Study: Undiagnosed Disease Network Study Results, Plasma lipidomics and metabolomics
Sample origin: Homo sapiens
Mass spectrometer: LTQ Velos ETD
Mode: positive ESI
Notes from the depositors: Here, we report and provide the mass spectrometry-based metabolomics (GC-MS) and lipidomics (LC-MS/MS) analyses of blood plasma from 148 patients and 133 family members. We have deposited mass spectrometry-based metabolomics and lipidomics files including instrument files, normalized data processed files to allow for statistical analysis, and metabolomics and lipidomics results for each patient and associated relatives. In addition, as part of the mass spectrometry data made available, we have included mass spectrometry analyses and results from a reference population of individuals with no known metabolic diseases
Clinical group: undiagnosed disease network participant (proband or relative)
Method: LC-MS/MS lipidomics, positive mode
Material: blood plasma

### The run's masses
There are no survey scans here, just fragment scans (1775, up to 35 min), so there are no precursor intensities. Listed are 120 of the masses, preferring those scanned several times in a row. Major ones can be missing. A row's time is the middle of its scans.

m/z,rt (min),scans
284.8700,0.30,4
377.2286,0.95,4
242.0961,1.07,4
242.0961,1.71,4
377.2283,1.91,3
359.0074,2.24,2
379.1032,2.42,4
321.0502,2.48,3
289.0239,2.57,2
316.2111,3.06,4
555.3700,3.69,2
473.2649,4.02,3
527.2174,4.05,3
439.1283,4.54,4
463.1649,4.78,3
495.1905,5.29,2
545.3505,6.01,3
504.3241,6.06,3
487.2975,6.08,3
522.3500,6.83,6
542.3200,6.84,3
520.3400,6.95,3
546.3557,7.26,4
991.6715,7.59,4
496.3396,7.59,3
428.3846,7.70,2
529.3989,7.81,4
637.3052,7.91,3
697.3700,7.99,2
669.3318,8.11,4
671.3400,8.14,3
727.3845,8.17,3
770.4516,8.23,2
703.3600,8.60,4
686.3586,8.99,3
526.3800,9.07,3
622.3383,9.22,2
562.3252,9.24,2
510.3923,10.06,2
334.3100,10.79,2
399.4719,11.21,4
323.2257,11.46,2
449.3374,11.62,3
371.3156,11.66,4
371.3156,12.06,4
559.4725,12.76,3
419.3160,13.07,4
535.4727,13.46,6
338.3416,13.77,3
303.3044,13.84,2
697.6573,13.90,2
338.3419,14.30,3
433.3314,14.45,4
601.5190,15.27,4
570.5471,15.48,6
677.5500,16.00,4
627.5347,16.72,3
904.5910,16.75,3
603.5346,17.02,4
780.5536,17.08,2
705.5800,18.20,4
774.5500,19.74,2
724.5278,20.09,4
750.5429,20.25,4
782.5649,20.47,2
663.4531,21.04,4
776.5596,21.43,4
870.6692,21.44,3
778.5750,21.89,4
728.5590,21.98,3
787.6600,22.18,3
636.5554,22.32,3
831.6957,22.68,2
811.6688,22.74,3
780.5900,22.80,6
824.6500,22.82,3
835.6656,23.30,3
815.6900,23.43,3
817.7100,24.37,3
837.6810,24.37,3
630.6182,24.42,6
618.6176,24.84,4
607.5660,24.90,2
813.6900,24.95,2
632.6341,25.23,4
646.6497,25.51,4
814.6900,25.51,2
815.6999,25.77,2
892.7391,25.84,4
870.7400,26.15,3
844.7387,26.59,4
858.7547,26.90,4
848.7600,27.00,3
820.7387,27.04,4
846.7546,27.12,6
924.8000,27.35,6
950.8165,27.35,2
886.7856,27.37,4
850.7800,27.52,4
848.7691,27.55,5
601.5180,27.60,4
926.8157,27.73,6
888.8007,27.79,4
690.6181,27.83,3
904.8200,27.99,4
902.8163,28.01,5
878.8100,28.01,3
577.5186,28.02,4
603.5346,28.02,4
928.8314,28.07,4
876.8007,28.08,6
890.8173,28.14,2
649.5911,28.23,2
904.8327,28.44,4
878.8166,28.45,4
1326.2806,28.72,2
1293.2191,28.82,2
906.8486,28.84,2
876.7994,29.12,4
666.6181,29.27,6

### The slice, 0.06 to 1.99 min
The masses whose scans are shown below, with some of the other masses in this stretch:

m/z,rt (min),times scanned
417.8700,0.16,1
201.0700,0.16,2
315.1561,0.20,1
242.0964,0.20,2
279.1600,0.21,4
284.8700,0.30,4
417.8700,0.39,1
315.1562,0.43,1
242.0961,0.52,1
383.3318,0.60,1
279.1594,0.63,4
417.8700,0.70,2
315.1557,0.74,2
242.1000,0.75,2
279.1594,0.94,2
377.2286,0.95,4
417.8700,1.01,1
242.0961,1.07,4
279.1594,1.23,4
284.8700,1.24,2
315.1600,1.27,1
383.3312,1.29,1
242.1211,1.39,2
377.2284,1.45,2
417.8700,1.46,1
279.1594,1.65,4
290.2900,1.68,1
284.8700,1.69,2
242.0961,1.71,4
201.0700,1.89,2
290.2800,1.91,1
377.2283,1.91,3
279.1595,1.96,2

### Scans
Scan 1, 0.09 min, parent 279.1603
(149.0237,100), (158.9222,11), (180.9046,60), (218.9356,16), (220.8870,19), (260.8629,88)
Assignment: Best ion formula, uncertain: C16H23O4+. A better scan would help confirm this.

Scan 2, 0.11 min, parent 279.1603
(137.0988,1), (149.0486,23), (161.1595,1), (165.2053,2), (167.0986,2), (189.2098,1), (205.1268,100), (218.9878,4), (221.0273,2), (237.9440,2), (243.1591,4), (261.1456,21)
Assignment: The ion is C16H23O4+. A better scan would help confirm this. Much of the strong signal is not assigned to this ion.

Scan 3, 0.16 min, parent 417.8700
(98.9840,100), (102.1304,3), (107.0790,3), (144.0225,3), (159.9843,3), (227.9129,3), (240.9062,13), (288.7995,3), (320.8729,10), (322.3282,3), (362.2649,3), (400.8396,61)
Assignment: Likely inorganic or metal-containing ion. (p = 0.80)

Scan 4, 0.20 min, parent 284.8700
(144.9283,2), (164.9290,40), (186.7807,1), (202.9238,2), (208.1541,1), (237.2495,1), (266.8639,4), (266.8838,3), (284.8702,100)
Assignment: Likely inorganic or metal-containing ion. (p = 0.80)

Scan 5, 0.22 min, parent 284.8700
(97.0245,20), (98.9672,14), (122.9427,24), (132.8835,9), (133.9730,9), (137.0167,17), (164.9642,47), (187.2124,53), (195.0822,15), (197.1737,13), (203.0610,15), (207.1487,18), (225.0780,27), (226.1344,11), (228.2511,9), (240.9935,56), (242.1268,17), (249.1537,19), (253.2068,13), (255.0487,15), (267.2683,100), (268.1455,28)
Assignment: Likely inorganic or metal-containing ion. A better scan would help confirm this. (p = 0.78)

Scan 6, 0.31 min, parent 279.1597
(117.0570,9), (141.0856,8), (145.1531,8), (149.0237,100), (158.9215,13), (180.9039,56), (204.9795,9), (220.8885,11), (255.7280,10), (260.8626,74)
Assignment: The ion is C16H23O4+. A better scan would help confirm this.

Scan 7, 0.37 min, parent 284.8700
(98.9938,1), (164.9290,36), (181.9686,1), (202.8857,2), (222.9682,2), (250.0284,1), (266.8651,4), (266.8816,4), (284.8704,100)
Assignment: Likely inorganic or metal-containing ion. (p = 0.80)

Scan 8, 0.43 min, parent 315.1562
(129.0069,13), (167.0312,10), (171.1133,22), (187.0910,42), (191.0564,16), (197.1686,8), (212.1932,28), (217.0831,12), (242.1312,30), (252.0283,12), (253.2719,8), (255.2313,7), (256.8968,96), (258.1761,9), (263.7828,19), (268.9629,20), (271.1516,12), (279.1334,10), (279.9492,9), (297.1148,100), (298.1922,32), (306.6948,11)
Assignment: Low-mass fragments fit 171.1133 C8H15N2O2+.

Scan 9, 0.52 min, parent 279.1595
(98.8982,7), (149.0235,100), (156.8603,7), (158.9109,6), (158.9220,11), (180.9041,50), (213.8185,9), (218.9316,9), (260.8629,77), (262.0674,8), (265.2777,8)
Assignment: The ion is C16H23O4+. A better scan would help confirm this.

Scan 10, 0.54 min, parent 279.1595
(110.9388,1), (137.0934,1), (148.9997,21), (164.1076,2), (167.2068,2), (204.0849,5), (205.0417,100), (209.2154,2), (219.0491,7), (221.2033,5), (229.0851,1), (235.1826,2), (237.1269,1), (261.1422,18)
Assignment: The ion is C16H23O4+. A better scan would help confirm this. Much of the strong signal is not assigned to this ion.

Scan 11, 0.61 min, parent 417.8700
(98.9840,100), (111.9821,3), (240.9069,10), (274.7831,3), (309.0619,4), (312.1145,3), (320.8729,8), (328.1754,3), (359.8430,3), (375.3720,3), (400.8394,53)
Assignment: Likely inorganic or metal-containing ion. (p = 0.80)

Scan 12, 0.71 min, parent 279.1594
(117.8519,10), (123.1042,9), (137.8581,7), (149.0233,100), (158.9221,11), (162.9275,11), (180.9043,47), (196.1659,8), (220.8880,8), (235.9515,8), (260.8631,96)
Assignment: The ion is C16H23O4+. A better scan would help confirm this.

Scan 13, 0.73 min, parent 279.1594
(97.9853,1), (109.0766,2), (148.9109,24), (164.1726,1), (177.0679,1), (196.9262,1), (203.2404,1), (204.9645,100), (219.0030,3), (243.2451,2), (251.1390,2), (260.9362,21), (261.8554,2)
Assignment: The ion is C16H23O4+. A better scan would help confirm this. Much of the strong signal is not assigned to this ion.

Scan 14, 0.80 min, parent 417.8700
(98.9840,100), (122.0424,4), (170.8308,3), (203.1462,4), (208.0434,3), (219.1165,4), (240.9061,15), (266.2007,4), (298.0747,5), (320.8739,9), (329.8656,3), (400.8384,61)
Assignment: Likely inorganic or metal-containing ion. (p = 0.80)

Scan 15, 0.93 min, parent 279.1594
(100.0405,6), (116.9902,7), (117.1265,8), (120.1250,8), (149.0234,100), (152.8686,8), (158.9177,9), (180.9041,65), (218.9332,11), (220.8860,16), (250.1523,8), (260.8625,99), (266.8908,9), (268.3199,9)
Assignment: The ion is C16H23O4+. A better scan would help confirm this.

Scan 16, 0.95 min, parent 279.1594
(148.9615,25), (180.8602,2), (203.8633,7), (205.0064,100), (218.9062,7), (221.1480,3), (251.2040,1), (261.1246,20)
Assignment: The ion is C16H23O4+. A better scan would help confirm this. Much of the strong signal is not assigned to this ion.

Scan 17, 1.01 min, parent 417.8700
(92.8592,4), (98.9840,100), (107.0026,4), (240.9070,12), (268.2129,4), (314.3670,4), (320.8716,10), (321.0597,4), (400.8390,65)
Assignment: Likely inorganic or metal-containing ion. (p = 0.80)

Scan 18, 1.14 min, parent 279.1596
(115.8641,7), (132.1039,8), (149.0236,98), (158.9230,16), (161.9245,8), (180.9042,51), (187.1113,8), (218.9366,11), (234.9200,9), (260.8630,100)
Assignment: The ion is C16H23O4+. A better scan would help confirm this.

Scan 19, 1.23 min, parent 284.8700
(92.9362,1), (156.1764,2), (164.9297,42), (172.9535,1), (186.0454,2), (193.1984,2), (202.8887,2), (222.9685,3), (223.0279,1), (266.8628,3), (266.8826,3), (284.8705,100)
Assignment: Likely inorganic or metal-containing ion. (p = 0.80)

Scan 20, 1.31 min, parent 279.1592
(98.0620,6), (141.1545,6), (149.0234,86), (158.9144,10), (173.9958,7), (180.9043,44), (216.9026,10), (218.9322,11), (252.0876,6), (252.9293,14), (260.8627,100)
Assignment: The ion is C16H23O4+. A better scan would help confirm this.

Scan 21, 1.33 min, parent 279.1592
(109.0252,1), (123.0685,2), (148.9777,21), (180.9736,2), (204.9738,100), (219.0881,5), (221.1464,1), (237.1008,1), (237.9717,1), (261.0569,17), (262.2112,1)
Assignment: The ion is C16H23O4+. A better scan would help confirm this. Much of the strong signal is not assigned to this ion.

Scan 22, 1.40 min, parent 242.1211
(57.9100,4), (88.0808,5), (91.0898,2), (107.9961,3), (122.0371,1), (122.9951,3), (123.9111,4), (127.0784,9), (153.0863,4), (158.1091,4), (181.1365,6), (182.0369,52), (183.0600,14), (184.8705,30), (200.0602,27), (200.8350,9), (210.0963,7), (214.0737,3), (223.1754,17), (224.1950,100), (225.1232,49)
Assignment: Best ion formula, uncertain: C12H20NO2S+. A better scan would help confirm this. Much of the strong signal is not assigned to this ion.

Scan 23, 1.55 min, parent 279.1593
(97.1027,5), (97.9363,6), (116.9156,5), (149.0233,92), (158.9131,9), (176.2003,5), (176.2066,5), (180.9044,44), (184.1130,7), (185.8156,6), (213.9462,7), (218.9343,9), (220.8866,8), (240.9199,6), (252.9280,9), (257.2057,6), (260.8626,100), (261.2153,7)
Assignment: The ion is C16H23O4+. A better scan would help confirm this.

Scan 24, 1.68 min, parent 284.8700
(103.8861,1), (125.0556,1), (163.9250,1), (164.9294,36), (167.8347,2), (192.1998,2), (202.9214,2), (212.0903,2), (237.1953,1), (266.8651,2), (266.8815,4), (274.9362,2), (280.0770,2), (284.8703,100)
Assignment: Likely inorganic or metal-containing ion. (p = 0.80)

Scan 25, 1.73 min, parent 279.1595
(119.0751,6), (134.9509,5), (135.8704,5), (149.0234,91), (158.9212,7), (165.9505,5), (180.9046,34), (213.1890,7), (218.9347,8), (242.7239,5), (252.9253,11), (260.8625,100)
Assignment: The ion is C16H23O4+. A better scan would help confirm this.

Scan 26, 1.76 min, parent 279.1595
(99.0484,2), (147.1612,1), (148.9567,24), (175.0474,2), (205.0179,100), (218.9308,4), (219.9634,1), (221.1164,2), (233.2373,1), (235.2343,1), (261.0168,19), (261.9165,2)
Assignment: Best ion formula, uncertain: C16H23O4+. A better scan would help confirm this. Much of the strong signal is not assigned to this ion.

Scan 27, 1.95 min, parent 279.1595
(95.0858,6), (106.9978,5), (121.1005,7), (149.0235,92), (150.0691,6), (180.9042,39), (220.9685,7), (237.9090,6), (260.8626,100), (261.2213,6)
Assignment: C16H23O4+; most likely C16H22O4 as [M+H]+. No structure assigned.

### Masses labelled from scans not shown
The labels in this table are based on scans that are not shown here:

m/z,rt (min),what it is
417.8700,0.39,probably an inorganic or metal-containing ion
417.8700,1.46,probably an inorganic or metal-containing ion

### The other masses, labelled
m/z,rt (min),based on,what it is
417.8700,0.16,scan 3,probably an inorganic or metal-containing ion
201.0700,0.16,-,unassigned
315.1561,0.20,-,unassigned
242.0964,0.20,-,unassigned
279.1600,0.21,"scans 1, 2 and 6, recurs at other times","tentatively C16H23O4+ (perhaps background, or a peak's tail)"
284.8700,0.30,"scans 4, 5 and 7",probably an inorganic or metal-containing ion
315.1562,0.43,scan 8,unassigned
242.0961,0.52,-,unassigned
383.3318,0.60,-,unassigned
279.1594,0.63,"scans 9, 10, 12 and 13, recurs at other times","probably C16H23O4+ (perhaps background, or a peak's tail)"
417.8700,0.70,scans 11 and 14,probably an inorganic or metal-containing ion
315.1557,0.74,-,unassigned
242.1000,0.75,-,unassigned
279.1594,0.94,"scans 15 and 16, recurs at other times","probably C16H23O4+ (perhaps background, or a peak's tail)"
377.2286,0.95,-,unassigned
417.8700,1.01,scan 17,probably an inorganic or metal-containing ion
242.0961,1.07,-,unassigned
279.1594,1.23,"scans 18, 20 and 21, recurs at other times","probably C16H23O4+ (perhaps background, or a peak's tail)"
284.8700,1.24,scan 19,probably an inorganic or metal-containing ion
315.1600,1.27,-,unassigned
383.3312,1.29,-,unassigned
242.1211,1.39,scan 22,tentatively C12H20NO2S+ (the spectrum may be mixed)
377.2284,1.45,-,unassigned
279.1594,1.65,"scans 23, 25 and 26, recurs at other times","probably C16H23O4+ (perhaps background, or a peak's tail)"
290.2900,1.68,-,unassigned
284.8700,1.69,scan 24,probably an inorganic or metal-containing ion
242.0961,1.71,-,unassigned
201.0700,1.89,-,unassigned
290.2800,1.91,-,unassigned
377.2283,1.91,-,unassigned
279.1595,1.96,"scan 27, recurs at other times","probably C16H22O4 [M+H]+ (perhaps background, or a peak's tail)"